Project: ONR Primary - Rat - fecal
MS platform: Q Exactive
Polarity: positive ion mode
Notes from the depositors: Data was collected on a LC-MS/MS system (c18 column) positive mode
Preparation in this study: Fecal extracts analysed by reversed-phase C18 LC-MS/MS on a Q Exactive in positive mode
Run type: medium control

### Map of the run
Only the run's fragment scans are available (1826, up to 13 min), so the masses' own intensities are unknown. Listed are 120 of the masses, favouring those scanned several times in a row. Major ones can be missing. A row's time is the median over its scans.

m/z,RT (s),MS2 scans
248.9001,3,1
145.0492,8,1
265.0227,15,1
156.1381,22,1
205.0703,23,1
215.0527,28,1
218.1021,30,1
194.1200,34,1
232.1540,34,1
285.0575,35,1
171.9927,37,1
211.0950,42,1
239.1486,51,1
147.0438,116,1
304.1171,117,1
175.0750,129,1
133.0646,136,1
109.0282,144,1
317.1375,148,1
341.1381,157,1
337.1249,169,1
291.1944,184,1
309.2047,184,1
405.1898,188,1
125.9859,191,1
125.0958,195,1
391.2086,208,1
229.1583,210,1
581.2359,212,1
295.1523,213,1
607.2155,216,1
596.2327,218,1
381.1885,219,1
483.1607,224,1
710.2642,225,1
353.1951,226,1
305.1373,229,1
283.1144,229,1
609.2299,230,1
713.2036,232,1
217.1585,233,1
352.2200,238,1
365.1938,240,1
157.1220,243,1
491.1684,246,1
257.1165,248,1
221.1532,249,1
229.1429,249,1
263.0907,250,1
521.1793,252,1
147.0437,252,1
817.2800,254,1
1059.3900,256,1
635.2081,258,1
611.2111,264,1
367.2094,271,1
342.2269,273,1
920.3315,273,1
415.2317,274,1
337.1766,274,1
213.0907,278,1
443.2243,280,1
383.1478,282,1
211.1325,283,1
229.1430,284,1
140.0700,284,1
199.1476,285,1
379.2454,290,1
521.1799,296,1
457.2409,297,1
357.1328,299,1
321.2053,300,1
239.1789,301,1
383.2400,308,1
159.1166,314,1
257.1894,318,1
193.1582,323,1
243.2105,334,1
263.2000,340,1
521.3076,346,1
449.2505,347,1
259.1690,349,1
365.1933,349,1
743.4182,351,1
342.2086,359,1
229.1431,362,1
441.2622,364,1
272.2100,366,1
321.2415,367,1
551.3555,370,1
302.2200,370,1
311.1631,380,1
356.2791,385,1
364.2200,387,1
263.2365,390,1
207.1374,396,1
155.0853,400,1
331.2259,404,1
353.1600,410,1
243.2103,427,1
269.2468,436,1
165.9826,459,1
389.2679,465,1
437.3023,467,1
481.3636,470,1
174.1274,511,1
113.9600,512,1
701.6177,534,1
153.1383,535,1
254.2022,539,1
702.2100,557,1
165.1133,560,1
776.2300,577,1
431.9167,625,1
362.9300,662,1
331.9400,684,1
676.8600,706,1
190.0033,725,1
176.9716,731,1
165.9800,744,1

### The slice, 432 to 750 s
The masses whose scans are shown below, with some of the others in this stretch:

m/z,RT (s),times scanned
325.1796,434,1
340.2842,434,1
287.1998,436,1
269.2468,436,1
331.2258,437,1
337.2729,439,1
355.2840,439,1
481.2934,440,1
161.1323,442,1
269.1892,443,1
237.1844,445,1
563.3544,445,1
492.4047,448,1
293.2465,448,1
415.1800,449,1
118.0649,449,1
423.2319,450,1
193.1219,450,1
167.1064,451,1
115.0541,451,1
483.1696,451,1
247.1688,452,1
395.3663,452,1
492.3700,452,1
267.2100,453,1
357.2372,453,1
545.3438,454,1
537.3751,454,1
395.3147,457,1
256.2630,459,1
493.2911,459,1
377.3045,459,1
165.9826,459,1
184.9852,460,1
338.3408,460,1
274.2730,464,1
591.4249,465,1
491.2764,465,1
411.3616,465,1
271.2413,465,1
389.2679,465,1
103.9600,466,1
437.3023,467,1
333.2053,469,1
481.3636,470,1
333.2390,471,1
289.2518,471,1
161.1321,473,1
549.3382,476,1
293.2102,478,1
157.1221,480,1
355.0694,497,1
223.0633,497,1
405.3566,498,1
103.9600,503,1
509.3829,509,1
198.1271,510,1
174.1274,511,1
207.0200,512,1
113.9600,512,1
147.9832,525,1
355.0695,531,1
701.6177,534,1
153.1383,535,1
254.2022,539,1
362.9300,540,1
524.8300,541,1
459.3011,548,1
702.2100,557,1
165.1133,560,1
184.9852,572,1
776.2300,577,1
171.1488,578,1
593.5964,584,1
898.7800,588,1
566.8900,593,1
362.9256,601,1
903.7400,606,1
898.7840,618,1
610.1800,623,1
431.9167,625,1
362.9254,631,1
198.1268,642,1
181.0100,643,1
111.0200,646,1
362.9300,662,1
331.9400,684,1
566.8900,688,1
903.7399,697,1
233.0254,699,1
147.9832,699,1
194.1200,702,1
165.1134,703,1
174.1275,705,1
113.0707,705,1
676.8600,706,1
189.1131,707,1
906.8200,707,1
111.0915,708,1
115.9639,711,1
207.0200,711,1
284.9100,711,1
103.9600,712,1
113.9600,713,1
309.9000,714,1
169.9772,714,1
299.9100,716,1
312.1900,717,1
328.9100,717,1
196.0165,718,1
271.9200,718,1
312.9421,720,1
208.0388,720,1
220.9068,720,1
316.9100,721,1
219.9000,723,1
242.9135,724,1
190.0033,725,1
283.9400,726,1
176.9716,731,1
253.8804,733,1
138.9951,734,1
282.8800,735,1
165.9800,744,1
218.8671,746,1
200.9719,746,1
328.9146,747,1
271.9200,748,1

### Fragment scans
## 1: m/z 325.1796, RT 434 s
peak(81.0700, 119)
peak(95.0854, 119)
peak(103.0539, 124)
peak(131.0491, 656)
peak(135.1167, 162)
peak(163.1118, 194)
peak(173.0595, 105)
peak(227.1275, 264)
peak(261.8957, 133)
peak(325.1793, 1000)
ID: The ion is C21H25O3+. Confidence 0.93.
Peak assignments:
m/z 81.0700 C6H9+
m/z 95.0854 C7H11+
m/z 103.0539 C8H7+
m/z 131.0491 C9H7O+ (C12H18O2 lost)
m/z 135.1167 C10H15+ (C11H10O3 lost)
m/z 163.1118 C11H15O+ (C10H10O2 lost)
m/z 173.0595 C11H9O2+ (C10H16O lost)
m/z 325.1793 C21H25O3+ precursor

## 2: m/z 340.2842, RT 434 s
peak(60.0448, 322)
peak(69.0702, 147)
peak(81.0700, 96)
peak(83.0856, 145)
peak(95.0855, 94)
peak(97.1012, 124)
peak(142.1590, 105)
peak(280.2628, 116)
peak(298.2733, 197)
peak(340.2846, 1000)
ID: C20H38NO3+; most likely C20H37NO3 as [M+H]+. No structure assigned. Confidence 0.80.
Peak assignments:
m/z 60.0448 C2H6NO+
m/z 69.0702 C5H9+
m/z 81.0700 C6H9+
m/z 83.0856 C6H11+
m/z 95.0855 C7H11+
m/z 97.1012 C7H13+
m/z 142.1590 C9H20N+ (C11H18O3 lost)
m/z 280.2628 C18H34NO+ (C2H4O2 lost)
m/z 298.2733 C18H36NO2+ (C2H2O lost)
m/z 340.2846 C20H38NO3+ precursor

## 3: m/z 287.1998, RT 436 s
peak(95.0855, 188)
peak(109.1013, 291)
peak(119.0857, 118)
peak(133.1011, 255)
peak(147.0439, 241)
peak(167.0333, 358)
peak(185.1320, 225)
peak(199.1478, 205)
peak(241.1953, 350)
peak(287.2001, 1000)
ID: The ion is C19H27O2+. Confidence 0.99.
Peak assignments:
m/z 95.0855 C7H11+ (C12H16O2 lost)
m/z 109.1013 C8H13+ (C11H14O2 lost)
m/z 119.0857 C9H11+ (C10H16O2 lost)
m/z 133.1011 C10H13+ (C9H14O2 lost)
m/z 147.0439 C9H7O2+ (C10H20 lost)
m/z 185.1320 C14H17+ (C5H10O2 lost)
m/z 199.1478 C15H19+ (C4H8O2 lost)
m/z 241.1953 C18H25+ (CH2O2 lost)
m/z 287.2001 C19H27O2+ precursor

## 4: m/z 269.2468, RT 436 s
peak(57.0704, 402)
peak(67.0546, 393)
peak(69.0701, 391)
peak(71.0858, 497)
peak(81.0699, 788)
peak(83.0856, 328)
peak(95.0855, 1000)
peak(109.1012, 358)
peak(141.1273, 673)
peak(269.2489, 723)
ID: The ion is C17H33O2+. Confidence 1.00.
Peak assignments:
m/z 57.0704 C4H9+
m/z 67.0546 C5H7+
m/z 69.0701 C5H9+
m/z 71.0858 C5H11+ (C12H22O2 lost)
m/z 81.0699 C6H9+ (C11H24O2 lost)
m/z 83.0856 C6H11+ (C11H22O2 lost)
m/z 95.0855 C7H11+ (C10H22O2 lost)
m/z 109.1012 C8H13+ (C9H20O2 lost)
m/z 141.1273 C9H17O+ (C8H16O lost)
m/z 269.2489 C17H33O2+ precursor

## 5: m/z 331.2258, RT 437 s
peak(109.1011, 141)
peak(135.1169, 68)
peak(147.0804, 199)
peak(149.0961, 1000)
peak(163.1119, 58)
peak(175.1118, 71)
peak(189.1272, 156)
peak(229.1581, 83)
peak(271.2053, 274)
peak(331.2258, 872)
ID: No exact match. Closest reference: a known compound, CC(C)C1=CC2=CCC3C(C)(C(=O)O)CCCC3(C)C2CC1=O ([M+H]+ 317.2111), shifted by +14.0157 (+CH2). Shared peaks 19, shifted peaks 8. Formula C21H30O3, [M+H]+. The link is tentative.
Peak assignments:
m/z 109.1011 C8H13+
m/z 135.1169 C10H15+ (C11H16O3 lost)
m/z 147.0804 C10H11O+ (C11H20O2 lost)
m/z 149.0961 C10H13O+ (C11H18O2 lost)
m/z 163.1119 C11H15O+ (C10H16O2 lost)
m/z 229.1581 C16H21O+ (C5H10O2 lost)
m/z 271.2053 C19H27O+ (C2H4O2 lost)
m/z 331.2258 C21H31O3+ precursor

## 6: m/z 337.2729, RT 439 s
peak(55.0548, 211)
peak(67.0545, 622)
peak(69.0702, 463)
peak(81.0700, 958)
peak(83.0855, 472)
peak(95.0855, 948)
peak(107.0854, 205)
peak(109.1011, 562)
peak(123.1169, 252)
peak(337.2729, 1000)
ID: The ion is C21H37O3+. Confidence 1.00.
Peak assignments:
m/z 55.0548 C4H7+
m/z 67.0545 C5H7+
m/z 69.0702 C5H9+
m/z 81.0700 C6H9+
m/z 83.0855 C6H11+
m/z 95.0855 C7H11+
m/z 107.0854 C8H11+
m/z 109.1011 C8H13+
m/z 123.1169 C9H15+
m/z 337.2729 C21H37O3+ precursor

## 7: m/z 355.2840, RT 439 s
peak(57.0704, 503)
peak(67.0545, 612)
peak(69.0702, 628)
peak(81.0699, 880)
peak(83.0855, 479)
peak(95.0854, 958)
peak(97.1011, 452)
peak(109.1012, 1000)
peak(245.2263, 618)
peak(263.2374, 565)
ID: C21H39O4+; most likely C21H38O4 as [M+H]+. No structure assigned. Confidence 0.95.
Peak assignments:
m/z 57.0704 C4H9+
m/z 67.0545 C5H7+
m/z 69.0702 C5H9+
m/z 81.0699 C6H9+
m/z 83.0855 C6H11+
m/z 95.0854 C7H11+
m/z 97.1011 C7H13+
m/z 109.1012 C8H13+
m/z 245.2263 C18H29+
m/z 263.2374 C18H31O+ (C3H8O3 lost)

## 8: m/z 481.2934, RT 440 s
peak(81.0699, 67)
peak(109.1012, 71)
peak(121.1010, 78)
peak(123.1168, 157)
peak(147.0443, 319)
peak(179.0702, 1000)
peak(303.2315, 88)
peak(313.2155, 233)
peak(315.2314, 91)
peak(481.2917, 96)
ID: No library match. Ranked ion formulas (unconfirmed): C30H41O5+, score 0.89; C22H45N2O7S+, score 0.11. Assuming C30H41O5+: assigned product ions: 315.2314 C21H31O2+, 313.2155 C21H29O2+, 303.2315 C20H31O2+, 179.0702 C10H11O3+, 147.0443 C9H7O2+, 123.1168 C9H15+, 121.1010 C9H13+, 109.1012 C8H13+, 81.0699 C6H9+.

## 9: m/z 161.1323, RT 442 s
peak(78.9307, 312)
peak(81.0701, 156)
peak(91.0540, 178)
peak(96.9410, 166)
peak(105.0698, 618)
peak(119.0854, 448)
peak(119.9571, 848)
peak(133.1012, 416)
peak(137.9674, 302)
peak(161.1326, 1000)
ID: The ion is C12H17+. Confidence 1.00.
Peak assignments:
m/z 81.0701 C6H9+ (C6H8 lost)
m/z 91.0540 C7H7+ (C5H10 lost)
m/z 105.0698 C8H9+ (C4H8 lost)
m/z 119.0854 C9H11+ (C3H6 lost)
m/z 133.1012 C10H13+ (C2H4 lost)
m/z 161.1326 C12H17+ precursor
Structure candidates for C12H18O [M+H-H2O]+, most likely first:
0.06 CC1(C)C2CC=C(C3(O)CC3)C1C2
0.06 2-ethenyl-6-ethylidenebicyclo[2.2.2]octan-2-ol, C=CC1(O)CC2CCC1C(=CC)C2
0.88 not listed

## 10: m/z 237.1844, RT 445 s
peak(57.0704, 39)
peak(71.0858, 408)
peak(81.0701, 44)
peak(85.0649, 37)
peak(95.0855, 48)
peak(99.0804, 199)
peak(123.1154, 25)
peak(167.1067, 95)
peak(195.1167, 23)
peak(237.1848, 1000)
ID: The ion is C15H25O2+. Confidence 0.99.
Peak assignments:
m/z 57.0704 C4H9+ (C11H16O2 lost)
m/z 71.0858 C5H11+ (C10H14O2 lost)
m/z 81.0701 C6H9+ (C9H16O2 lost)
m/z 85.0649 C5H9O+ (C10H16O lost)
m/z 95.0855 C7H11+ (C8H14O2 lost)
m/z 99.0804 C6H11O+ (C9H14O lost)
m/z 167.1067 C10H15O2+ (C5H10 lost)
m/z 237.1848 C15H25O2+ precursor

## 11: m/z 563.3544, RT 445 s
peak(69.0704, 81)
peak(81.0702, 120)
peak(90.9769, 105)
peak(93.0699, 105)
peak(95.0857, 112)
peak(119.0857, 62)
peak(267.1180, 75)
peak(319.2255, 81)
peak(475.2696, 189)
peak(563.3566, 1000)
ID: Best ion formula, uncertain: C30H52NaO8+. Confidence 0.55.
Peak assignments:
m/z 69.0704 C5H9+
m/z 81.0702 C6H9+
m/z 93.0699 C7H9+
m/z 95.0857 C7H11+
m/z 119.0857 C9H11+
m/z 319.2255 C20H31O3+
m/z 563.3566 C30H52NaO8+ precursor

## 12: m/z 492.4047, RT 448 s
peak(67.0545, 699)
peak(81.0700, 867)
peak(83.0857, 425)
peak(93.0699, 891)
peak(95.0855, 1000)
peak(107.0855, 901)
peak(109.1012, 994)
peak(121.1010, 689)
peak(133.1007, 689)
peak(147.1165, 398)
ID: C30H54NO4+; most likely C30H50O4 as [M+NH4]+. No structure assigned. Confidence 0.94.
Peak assignments:
m/z 67.0545 C5H7+
m/z 81.0700 C6H9+
m/z 83.0857 C6H11+
m/z 93.0699 C7H9+
m/z 95.0855 C7H11+
m/z 107.0855 C8H11+
m/z 109.1012 C8H13+
m/z 121.1010 C9H13+
m/z 133.1007 C10H13+
m/z 147.1165 C11H15+

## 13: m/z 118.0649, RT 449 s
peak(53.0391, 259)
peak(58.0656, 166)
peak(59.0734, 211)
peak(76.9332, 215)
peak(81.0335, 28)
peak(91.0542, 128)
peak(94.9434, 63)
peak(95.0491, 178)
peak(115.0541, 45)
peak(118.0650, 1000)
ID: The ion is C8H8N+.

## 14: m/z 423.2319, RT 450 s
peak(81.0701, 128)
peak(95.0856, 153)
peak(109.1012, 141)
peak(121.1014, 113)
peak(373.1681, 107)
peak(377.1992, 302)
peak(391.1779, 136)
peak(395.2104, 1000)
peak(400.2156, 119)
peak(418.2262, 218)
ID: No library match. Formula: undetermined. Small ions: 121.1014 C9H13+, 109.1012 C8H13+, 95.0856 C7H11+, 81.0701 C6H9+.

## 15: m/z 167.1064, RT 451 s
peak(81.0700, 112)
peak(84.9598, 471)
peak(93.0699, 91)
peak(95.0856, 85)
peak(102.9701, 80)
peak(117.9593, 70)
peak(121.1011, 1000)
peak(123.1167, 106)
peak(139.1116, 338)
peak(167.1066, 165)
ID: The ion is C10H15O2+. Confidence 0.97.
Peak assignments:
m/z 81.0700 C6H9+ (C4H6O2 lost)
m/z 93.0699 C7H9+ (C3H6O2 lost)
m/z 95.0856 C7H11+ (C3H4O2 lost)
m/z 121.1011 C9H13+ (CH2O2 lost)
m/z 123.1167 C9H15+ (CO2 lost)
m/z 139.1116 C9H15O+ (CO lost)
m/z 167.1066 C10H15O2+ precursor
Structure candidates for C10H14O2 [M+H]+, most likely first:
0.20 Camphorquinone, CC12CCC(C(=O)C1=O)C2(C)C
0.80 not listed

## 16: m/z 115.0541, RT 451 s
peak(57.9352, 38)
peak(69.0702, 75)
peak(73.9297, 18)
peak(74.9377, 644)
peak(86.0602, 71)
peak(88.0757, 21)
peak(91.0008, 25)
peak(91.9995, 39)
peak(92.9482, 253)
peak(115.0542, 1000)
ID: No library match. Formula: undetermined.

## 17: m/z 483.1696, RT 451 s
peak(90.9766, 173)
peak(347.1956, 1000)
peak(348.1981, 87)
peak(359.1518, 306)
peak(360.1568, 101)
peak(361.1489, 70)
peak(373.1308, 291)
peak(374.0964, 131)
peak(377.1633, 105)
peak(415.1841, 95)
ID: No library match. Ranked ion formulas (unconfirmed): C22H32N2O6PS+, score 0.10.

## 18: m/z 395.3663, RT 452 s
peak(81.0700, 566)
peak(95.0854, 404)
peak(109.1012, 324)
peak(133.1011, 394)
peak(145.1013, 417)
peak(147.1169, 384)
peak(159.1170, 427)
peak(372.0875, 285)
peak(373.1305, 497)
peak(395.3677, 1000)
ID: Best ion formula, uncertain: C29H47+. Confidence 0.84.
Peak assignments:
m/z 81.0700 C6H9+
m/z 95.0854 C7H11+
m/z 109.1012 C8H13+
m/z 133.1011 C10H13+
m/z 145.1013 C11H13+
m/z 147.1169 C11H15+
m/z 159.1170 C12H15+
m/z 395.3677 C29H47+ precursor
Structure candidates, most likely first:
0.09 Ikshusterol, CCC(CCC(C)C1CCC2C3C(O)C=C4CC(O)CCC4(C)C3CCC12C)C(C)C as [M+H-2H2O]+
0.08 CCC(C=CC(C)C1CCC2C3C=CC4=CCCCC4(C)C3CCC12C)C(C)C as [M+H]+
0.05 CCC(C=CC(C)C1CCC2C3CC=C4C=CCCC4(C)C3CCC12C)C(C)C as [M+H]+
0.78 not listed

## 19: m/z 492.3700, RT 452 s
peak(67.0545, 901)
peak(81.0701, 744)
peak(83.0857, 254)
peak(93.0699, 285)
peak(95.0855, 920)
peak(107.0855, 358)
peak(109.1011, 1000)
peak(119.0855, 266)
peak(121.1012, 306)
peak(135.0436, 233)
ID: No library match. Ranked ion formulas (unconfirmed): C26H54NO5S+, score 0.30. Small ions: 121.1012 C9H13+, 119.0855 C9H11+, 109.1011 C8H13+, 107.0855 C8H11+, 95.0855 C7H11+, 93.0699 C7H9+, 83.0857 C6H11+, 81.0701 C6H9+, 67.0545 C5H7+.

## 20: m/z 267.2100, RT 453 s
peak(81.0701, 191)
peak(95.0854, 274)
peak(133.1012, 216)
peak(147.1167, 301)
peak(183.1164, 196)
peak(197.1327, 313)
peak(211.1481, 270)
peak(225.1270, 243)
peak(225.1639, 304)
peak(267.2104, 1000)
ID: The ion is C20H27+. Confidence 1.00.
Peak assignments:
m/z 81.0701 C6H9+ (C14H18 lost)
m/z 95.0854 C7H11+ (C13H16 lost)
m/z 133.1012 C10H13+ (C10H14 lost)
m/z 147.1167 C11H15+ (C9H12 lost)
m/z 183.1164 C14H15+ (C6H12 lost)
m/z 197.1327 C15H17+ (C5H10 lost)
m/z 211.1481 C16H19+ (C4H8 lost)
m/z 225.1639 C17H21+ (C3H6 lost)
m/z 267.2104 C20H27+ precursor

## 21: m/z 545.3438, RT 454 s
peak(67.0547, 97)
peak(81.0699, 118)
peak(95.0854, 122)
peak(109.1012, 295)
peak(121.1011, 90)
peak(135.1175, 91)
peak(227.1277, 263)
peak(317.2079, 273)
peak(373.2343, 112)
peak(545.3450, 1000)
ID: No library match. Ranked ion formulas (unconfirmed): C30H50NaO7+, score 0.52. If right, neutral C30H50O7, [M+Na]+. Assuming C30H50NaO7+: fragment formulas: 373.2343 C21H34NaO4+, 317.2079 C18H30NaO3+, 227.1277 C12H19O4+, 135.1175 C10H15+, 121.1011 C9H13+, 109.1012 C8H13+, 95.0854 C7H11+, 81.0699 C6H9+, 67.0547 C5H7+.

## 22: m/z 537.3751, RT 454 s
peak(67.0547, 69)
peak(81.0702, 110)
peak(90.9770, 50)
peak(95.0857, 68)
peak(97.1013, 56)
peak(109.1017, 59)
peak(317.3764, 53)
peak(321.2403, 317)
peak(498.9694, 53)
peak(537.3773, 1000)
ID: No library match. Formula: undetermined. Small ions: 97.1013 C7H13+, 95.0857 C7H11+, 81.0702 C6H9+, 67.0547 C5H7+.

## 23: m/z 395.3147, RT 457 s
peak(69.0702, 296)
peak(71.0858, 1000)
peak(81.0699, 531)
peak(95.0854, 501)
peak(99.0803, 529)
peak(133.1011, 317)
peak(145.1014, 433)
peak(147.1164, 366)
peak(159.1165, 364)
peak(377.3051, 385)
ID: Best ion formula, uncertain: C24H43O4+. Confidence 0.79.
Peak assignments:
m/z 69.0702 C5H9+
m/z 71.0858 C5H11+
m/z 81.0699 C6H9+
m/z 95.0854 C7H11+
m/z 99.0803 C6H11O+
m/z 133.1011 C10H13+
m/z 145.1014 C11H13+
m/z 147.1164 C11H15+
m/z 159.1165 C12H15+
m/z 377.3051 C24H41O3+ (H2O lost)

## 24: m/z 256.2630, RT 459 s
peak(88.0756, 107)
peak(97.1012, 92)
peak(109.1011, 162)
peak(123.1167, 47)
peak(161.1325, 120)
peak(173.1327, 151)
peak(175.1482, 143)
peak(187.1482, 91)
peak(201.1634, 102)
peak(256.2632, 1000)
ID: Tentatively Palmitamide, CCCCCCCCCCCCCCCC(N)=O or a related isomer (C16H33NO, [M+H]+).

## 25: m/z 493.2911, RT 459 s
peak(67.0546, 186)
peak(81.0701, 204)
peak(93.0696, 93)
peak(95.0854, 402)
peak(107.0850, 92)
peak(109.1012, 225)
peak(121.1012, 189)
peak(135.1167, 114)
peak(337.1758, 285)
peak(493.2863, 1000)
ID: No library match. Formula: undetermined. Small ions: 135.1167 C10H15+, 121.1012 C9H13+, 109.1012 C8H13+, 107.0850 C8H11+, 95.0854 C7H11+, 93.0696 C7H9+, 81.0701 C6H9+, 67.0546 C5H7+.

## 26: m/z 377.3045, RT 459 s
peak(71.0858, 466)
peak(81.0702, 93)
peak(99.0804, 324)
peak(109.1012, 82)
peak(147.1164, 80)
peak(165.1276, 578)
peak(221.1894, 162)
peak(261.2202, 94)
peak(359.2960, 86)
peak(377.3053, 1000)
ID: The ion is C24H41O3+. Confidence 0.92.
Peak assignments:
m/z 71.0858 C5H11+
m/z 81.0702 C6H9+
m/z 99.0804 C6H11O+
m/z 109.1012 C8H13+
m/z 147.1164 C11H15+
m/z 165.1276 C11H17O+
m/z 221.1894 C15H25O+ (C9H16O2 lost)
m/z 261.2202 C18H29O+ (C6H12O2 lost)
m/z 377.3053 C24H41O3+ precursor

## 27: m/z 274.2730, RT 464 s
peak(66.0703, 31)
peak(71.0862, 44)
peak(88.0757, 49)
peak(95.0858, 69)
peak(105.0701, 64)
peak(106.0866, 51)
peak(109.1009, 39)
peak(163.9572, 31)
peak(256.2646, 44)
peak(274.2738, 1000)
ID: The ion is C16H36NO2+. Confidence 1.00.
Peak assignments:
m/z 71.0862 C5H11+
m/z 95.0858 C7H11+
m/z 109.1009 C8H13+
m/z 274.2738 C16H36NO2+ precursor

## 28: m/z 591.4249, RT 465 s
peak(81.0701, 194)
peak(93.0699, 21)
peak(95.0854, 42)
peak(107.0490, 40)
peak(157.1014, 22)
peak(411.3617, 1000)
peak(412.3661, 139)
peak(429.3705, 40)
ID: Tentatively CCC(CCC(C)C1CCC2C3C(=O)C=C4CC(OC5OC(CO)C(O)C(O)C5O)CCC4(C)C3CCC12C)C(C)C or a related isomer (C35H58O7, [M+H]+). Confidence 0.67.
Peak assignments:
m/z 81.0701 C6H9+
m/z 95.0854 C7H11+
m/z 411.3617 C29H47O+ (C6H12O6 lost)

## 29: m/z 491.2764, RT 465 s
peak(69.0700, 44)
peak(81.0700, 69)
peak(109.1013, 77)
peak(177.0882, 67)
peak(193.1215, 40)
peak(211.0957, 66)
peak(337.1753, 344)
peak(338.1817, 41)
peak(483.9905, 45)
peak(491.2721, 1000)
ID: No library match. Formula: undetermined. Small ions: 109.1013 C8H13+, 81.0700 C6H9+, 69.0700 C5H9+.

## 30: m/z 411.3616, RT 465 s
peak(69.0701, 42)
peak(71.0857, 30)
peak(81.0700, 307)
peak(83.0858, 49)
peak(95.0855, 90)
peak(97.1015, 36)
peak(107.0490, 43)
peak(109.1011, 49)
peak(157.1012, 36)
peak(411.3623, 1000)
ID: The ion is C29H47O+. Confidence 1.00.
Peak assignments:
m/z 69.0701 C5H9+
m/z 71.0857 C5H11+
m/z 81.0700 C6H9+
m/z 83.0858 C6H11+
m/z 95.0855 C7H11+
m/z 97.1015 C7H13+
m/z 107.0490 C7H7O+
m/z 109.1011 C8H13+
m/z 157.1012 C12H13+
m/z 411.3623 C29H47O+ precursor

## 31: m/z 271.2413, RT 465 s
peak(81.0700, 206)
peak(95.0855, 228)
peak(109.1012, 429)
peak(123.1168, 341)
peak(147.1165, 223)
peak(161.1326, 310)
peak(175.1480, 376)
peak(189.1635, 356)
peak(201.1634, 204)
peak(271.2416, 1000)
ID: The ion is C20H31+. Confidence 1.00.
Peak assignments:
m/z 81.0700 C6H9+ (C14H22 lost)
m/z 95.0855 C7H11+ (C13H20 lost)
m/z 109.1012 C8H13+ (C12H18 lost)
m/z 123.1168 C9H15+ (C11H16 lost)
m/z 147.1165 C11H15+ (C9H16 lost)
m/z 161.1326 C12H17+ (C8H14 lost)
m/z 175.1480 C13H19+ (C7H12 lost)
m/z 189.1635 C14H21+ (C6H10 lost)
m/z 201.1634 C15H21+ (C5H10 lost)
m/z 271.2416 C20H31+ precursor

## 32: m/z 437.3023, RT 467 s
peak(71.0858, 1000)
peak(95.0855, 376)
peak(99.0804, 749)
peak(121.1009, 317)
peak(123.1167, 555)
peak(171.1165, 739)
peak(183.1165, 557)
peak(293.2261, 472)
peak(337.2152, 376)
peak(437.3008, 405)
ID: Best ion formula, uncertain: C27H42NaO3+. Another ion of the same compound would help confirm this. Confidence 0.72.
Peak assignments:
m/z 71.0858 C5H11+
m/z 95.0855 C7H11+
m/z 99.0804 C6H11O+
m/z 121.1009 C9H13+
m/z 123.1167 C9H15+
m/z 171.1165 C13H15+
m/z 183.1165 C14H15+
m/z 293.2261 C22H29+
m/z 437.3008 C27H42NaO3+ precursor

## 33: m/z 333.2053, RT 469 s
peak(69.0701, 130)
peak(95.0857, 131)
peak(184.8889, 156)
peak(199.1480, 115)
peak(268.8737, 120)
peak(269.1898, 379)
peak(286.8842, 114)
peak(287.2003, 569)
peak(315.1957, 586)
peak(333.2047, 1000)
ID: Tentatively Gibberellin A12, C=C1CC23CC1CCC2C1(C)CCCC(C)(C(=O)O)C1C3C(=O)O (C20H28O4, [M+H]+). Confidence 0.55.
Peak assignments:
m/z 69.0701 C5H9+
m/z 95.0857 C7H11+
m/z 199.1480 C15H19+ (C5H10O4 lost)
m/z 269.1898 C19H25O+ (CH2O2 + H2O lost)
m/z 287.2003 C19H27O2+ (CH2O2 lost)
m/z 315.1957 C20H27O3+ (H2O lost)
m/z 333.2047 C20H29O4+ precursor
Structure candidates for C20H28O4 [M+H]+, most likely first:
0.55 Gibberellin A12, C=C1CC23CC1CCC2C1(C)CCCC(C)(C(=O)O)C1C3C(=O)O
0.09 gibberellin A14 aldehyde, C=C1CC23CC1CCC2C1(C)CCC(O)C(C)(C(=O)O)C1C3C=O
0.07 C=C1C(=O)C23CCC4C(C)(C(=O)O)CCCC4(C)C2CCC1(O)C3
0.03 CC12CCC3C4(C)CCCC5(C)C(=O)OC(C54)C(O)C3(CC1=O)C2
0.26 not listed

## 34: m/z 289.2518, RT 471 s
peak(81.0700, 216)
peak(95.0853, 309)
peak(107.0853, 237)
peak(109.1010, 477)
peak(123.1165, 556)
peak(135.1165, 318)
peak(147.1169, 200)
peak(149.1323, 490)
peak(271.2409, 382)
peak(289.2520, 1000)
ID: The ion is C20H33O+. Confidence 1.00.
Peak assignments:
m/z 81.0700 C6H9+
m/z 95.0853 C7H11+ (C13H22O lost)
m/z 107.0853 C8H11+ (C12H22O lost)
m/z 109.1010 C8H13+ (C12H20O lost)
m/z 123.1165 C9H15+ (C11H18O lost)
m/z 135.1165 C10H15+ (C10H18O lost)
m/z 147.1169 C11H15+ (C9H18O lost)
m/z 149.1323 C11H17+ (C9H16O lost)
m/z 271.2409 C20H31+ (H2O lost)
m/z 289.2520 C20H33O+ precursor

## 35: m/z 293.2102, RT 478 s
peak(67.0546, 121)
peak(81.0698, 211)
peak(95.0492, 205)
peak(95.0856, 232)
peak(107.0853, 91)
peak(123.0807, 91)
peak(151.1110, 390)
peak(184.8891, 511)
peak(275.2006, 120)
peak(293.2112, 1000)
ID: The ion is C18H29O3+. Confidence 0.99.
Peak assignments:
m/z 67.0546 C5H7+
m/z 81.0698 C6H9+
m/z 95.0492 C6H7O+ (C12H22O2 lost)
m/z 95.0856 C7H11+ (C11H18O3 lost)
m/z 107.0853 C8H11+ (C10H18O3 lost)
m/z 123.0807 C8H11O+ (C10H18O2 lost)
m/z 151.1110 C10H15O+ (C8H14O2 lost)
m/z 275.2006 C18H27O2+ (H2O lost)
m/z 293.2112 C18H29O3+ precursor

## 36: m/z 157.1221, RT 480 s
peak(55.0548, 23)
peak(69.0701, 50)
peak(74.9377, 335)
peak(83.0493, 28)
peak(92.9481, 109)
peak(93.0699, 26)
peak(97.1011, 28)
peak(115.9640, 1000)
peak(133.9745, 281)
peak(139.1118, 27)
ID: Best ion formula, uncertain: C9H17O2+. This spectrum alone may not be enough to confirm it. Some main peaks are unassigned, so the spectrum may be mixed.

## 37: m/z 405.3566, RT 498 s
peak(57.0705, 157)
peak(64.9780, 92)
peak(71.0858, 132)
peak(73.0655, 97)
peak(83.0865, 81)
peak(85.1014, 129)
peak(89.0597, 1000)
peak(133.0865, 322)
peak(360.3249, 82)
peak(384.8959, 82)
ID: C23H49O5+; most likely C23H48O5 as [M+H]+. No structure assigned. Confidence 0.94.
Peak assignments:
m/z 57.0705 C4H9+
m/z 71.0858 C5H11+
m/z 73.0655 C4H9O+
m/z 83.0865 C6H11+
m/z 85.1014 C6H13+

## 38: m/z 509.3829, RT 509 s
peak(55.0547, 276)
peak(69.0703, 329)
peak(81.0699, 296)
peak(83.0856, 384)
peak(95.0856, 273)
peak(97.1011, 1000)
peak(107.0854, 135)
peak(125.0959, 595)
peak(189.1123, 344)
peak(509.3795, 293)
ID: Best ion formula, uncertain: C30H53O6+. Confidence 0.59.
Peak assignments:
m/z 55.0547 C4H7+
m/z 69.0703 C5H9+
m/z 81.0699 C6H9+
m/z 83.0856 C6H11+
m/z 95.0856 C7H11+
m/z 97.1011 C7H13+
m/z 107.0854 C8H11+
m/z 125.0959 C8H13O+
m/z 189.1123 C9H17O4+
m/z 509.3795 C30H53O6+ precursor

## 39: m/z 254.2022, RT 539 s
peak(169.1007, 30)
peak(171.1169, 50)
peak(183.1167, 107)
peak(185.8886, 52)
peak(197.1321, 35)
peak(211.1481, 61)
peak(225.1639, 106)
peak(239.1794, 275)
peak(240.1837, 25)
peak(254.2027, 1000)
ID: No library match. Formula: undetermined.

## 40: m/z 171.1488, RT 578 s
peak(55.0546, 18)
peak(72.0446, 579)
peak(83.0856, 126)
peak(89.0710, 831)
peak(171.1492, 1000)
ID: C9H19N2O+; most likely C9H18N2O as [M+H]+. No structure assigned. Confidence 0.91.
Peak assignments:
m/z 72.0446 C3H6NO+ (C6H13N lost)
m/z 83.0856 C6H11+ (C3H8N2O lost)
m/z 89.0710 C3H9N2O+ (C6H10 lost)
m/z 171.1492 C9H19N2O+ precursor
Structure candidates for C9H18N2O [M+H]+, most likely first:
0.28 3-Cyclohexyl-1,1-dimethylurea, CN(C)C(=O)NC1CCCCC1
0.72 not listed

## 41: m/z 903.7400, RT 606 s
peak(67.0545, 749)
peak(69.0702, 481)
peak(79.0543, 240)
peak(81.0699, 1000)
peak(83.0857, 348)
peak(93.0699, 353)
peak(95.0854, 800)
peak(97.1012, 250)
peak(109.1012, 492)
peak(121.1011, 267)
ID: C57H100NaO6+; most likely C57H100O6 as [M+Na]+. No structure assigned. Confidence 0.89.
Peak assignments:
m/z 67.0545 C5H7+
m/z 69.0702 C5H9+
m/z 79.0543 C6H7+
m/z 81.0699 C6H9+
m/z 83.0857 C6H11+
m/z 93.0699 C7H9+
m/z 95.0854 C7H11+
m/z 97.1012 C7H13+
m/z 109.1012 C8H13+
m/z 121.1011 C9H13+

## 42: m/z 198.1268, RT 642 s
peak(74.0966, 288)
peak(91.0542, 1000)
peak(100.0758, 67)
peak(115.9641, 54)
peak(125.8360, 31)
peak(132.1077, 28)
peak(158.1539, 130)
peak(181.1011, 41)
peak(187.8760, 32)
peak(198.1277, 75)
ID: The ion is C14H16N+. Confidence 1.00. Likely class: Benzene and substituted derivatives.
Peak assignments:
m/z 91.0542 C7H7+ (C7H9N lost)
m/z 181.1011 C14H13+ (NH3 lost)
m/z 198.1277 C14H16N+ precursor

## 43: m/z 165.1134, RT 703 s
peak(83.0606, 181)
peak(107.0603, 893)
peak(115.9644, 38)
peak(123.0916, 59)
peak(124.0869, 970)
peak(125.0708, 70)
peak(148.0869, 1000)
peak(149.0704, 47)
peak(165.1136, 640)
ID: The ion is C8H13N4+. Confidence 1.00.
Peak assignments:
m/z 83.0606 C4H7N2+ (C4H6N2 lost)
m/z 107.0603 C6H7N2+ (C2H6N2 lost)
m/z 123.0916 C7H11N2+ (CH2N2 lost)
m/z 124.0869 C6H10N3+ (C2H3N lost)
m/z 148.0869 C8H10N3+ (NH3 lost)
m/z 165.1136 C8H13N4+ precursor

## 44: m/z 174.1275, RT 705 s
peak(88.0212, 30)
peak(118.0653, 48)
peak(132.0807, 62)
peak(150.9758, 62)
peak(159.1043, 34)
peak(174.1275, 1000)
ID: C12H16N+; most likely C12H15N as [M+H]+. No structure assigned. Confidence 0.97.
Peak assignments:
m/z 118.0653 C8H8N+ (C4H8 lost)
m/z 132.0807 C9H10N+ (C3H6 lost)
m/z 159.1043 C11H13N+•
m/z 174.1275 C12H16N+ precursor
Structure candidates for C12H15N [M+H]+, most likely first:
0.48 2,2,4-Trimethyl-1,2-dihydroquinoline, CC1=CC(C)(C)Nc2ccccc21
0.04 7-propan-2-yl-3,4-dihydroquinoline, CC(C)c1ccc2c(c1)N=CCC2
0.03 8b-methyl-2,3,3a,4-tetrahydro-1H-cyclopenta[b]indole, CC12CCCC1Nc1ccccc12
0.45 not listed

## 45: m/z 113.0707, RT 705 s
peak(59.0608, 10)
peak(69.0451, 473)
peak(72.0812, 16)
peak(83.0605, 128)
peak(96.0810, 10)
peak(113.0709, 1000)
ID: The ion is C5H9N2O+. Confidence 1.00. Likely class: Azoles.
Peak assignments:
m/z 69.0451 C3H5N2+ (C2H4O lost)
m/z 83.0605 C4H7N2+ (CH2O lost)
m/z 113.0709 C5H9N2O+ precursor

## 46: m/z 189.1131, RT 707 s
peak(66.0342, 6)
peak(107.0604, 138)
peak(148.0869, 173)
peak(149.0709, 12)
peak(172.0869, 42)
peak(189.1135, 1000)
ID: The ion is C10H13N4+. Confidence 0.99.
Peak assignments:
m/z 107.0604 C6H7N2+ (C4H6N2 lost)
m/z 148.0869 C8H10N3+ (C2H3N lost)
m/z 172.0869 C10H10N3+ (NH3 lost)
m/z 189.1135 C10H13N4+ precursor

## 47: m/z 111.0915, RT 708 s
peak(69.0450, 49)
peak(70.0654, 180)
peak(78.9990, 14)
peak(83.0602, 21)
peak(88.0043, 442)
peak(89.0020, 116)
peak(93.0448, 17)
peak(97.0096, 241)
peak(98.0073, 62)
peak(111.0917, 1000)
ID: The ion is C6H11N2+. A better scan would help confirm this.

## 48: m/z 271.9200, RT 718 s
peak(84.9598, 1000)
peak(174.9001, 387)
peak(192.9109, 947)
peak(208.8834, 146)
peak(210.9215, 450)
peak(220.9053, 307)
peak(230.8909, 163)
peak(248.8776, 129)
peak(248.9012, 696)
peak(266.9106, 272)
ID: Likely inorganic or metal-containing ion. Confidence 0.80.

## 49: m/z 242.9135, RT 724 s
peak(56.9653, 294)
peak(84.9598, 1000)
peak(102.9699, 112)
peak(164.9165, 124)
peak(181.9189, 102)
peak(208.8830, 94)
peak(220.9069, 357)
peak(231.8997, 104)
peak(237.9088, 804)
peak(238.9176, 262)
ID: Likely inorganic or metal-containing ion. Confidence 0.80.

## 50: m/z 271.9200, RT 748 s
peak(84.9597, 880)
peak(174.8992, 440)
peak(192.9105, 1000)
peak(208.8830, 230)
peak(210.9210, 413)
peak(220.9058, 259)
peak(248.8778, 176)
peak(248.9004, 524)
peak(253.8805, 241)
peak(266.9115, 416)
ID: Likely inorganic or metal-containing ion. Confidence 0.80.

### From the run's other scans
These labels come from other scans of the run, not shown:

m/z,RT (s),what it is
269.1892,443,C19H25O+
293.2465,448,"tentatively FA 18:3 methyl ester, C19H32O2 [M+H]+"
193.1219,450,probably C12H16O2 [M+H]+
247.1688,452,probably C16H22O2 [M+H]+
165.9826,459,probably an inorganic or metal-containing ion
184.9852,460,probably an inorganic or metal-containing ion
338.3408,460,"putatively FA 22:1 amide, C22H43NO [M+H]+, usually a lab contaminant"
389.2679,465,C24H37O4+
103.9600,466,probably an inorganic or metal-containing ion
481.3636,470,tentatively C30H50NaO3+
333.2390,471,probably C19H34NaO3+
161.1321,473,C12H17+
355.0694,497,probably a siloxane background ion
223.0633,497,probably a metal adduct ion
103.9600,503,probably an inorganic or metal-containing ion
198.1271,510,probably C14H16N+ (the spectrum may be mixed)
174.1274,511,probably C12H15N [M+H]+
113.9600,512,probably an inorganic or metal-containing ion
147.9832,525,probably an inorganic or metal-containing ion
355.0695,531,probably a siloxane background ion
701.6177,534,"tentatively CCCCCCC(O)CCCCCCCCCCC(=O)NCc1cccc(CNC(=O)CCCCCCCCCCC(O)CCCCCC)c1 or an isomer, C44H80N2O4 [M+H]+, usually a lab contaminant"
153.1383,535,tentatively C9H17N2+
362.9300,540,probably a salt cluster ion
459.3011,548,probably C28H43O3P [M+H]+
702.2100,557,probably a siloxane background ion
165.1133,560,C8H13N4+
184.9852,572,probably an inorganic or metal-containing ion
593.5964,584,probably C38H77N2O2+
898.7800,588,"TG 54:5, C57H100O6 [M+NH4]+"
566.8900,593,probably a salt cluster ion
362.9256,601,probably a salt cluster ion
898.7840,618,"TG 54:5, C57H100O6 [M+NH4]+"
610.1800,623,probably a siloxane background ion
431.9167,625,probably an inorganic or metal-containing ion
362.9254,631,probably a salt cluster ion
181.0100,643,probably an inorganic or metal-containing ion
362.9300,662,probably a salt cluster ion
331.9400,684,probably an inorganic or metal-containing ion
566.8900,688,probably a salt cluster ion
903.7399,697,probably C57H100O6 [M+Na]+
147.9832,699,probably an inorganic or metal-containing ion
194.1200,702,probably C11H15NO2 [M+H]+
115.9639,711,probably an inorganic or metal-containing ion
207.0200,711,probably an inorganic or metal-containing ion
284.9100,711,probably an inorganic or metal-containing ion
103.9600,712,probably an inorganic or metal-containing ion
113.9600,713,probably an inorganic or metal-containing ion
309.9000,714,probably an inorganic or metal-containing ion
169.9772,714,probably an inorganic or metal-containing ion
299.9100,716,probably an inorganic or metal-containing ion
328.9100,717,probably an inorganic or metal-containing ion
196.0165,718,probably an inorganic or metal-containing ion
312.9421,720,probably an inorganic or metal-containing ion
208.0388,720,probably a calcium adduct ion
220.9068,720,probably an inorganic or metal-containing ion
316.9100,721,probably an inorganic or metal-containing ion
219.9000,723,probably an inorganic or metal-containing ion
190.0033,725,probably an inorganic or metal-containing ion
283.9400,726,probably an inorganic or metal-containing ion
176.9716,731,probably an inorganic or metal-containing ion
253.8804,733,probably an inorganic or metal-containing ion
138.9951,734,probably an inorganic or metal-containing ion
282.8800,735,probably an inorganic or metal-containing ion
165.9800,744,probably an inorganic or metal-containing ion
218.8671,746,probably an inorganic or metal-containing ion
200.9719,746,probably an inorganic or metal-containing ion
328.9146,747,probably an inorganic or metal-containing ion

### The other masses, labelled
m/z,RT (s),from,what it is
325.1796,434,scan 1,C21H25O3+
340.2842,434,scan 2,probably C20H37NO3 [M+H]+
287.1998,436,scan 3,C19H27O2+
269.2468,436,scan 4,C17H33O2+
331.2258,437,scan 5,probably C21H30O3 [M+H]+
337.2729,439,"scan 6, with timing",probably [M+H-H2O]+ of the molecule that gives 355.2840 (C21H38O4)
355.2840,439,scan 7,probably C21H38O4 [M+H]+
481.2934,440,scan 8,unknown
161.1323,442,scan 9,C12H17+
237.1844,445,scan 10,C15H25O2+
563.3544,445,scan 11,tentatively C30H52NaO8+
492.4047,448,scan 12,probably C30H50O4 [M+NH4]+
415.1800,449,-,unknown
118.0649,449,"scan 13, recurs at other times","probably C8H8N+ (perhaps background, or a peak's tail)"
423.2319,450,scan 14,unknown
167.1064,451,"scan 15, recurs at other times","C10H15O2+ (perhaps background, or a peak's tail)"
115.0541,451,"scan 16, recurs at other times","unknown (perhaps background, or a peak's tail)"
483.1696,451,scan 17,unknown
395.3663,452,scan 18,tentatively C29H47+
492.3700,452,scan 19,unknown
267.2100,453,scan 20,C20H27+
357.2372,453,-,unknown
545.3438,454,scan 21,unknown
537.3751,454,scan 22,unknown
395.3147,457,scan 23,tentatively C24H43O4+
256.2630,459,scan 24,"tentatively Palmitamide or an isomer, C16H33NO [M+H]+, usually a lab contaminant"
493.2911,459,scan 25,unknown
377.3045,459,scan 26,C24H41O3+
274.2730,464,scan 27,C16H36NO2+
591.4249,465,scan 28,"tentatively CCC(CCC(C)C1CCC2C3C(=O)C=C4CC(OC5OC(CO)C(O)C(O)C5O)CCC4(C)C3CCC12C)C(C)C or an isomer, C35H58O7 [M+H]+"
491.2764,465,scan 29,unknown
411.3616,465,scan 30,C29H47O+
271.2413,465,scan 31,C20H31+
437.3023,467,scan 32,tentatively C27H42NaO3+
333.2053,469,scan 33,"tentatively Gibberellin A12, C20H28O4 [M+H]+"
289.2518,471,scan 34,C20H33O+
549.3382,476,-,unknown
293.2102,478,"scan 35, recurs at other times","C18H29O3+ (perhaps background, or a peak's tail)"
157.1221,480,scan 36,tentatively C9H17O2+ (the spectrum may be mixed)
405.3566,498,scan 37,probably C23H48O5 [M+H]+
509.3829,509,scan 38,tentatively C30H53O6+
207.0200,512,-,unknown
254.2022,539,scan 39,unknown
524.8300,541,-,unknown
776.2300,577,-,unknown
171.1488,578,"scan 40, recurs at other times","probably C9H18N2O [M+H]+ (perhaps background, or a peak's tail)"
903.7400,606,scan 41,probably C57H100O6 [M+Na]+
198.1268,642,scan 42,C14H16N+
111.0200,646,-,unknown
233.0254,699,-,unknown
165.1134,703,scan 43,C8H13N4+
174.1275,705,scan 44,probably C12H15N [M+H]+
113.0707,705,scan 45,C5H9N2O+
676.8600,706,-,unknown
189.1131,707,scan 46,C10H13N4+
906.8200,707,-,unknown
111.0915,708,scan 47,probably C6H11N2+
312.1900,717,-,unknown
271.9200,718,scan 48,probably an inorganic or metal-containing ion
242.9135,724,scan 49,probably an inorganic or metal-containing ion
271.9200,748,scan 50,probably an inorganic or metal-containing ion

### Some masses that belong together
- At 439 s, 2 masses probably come from one molecule, C21H38O4: 355.2840 [M+H]+ and 337.2729 [M+H-H2O]+.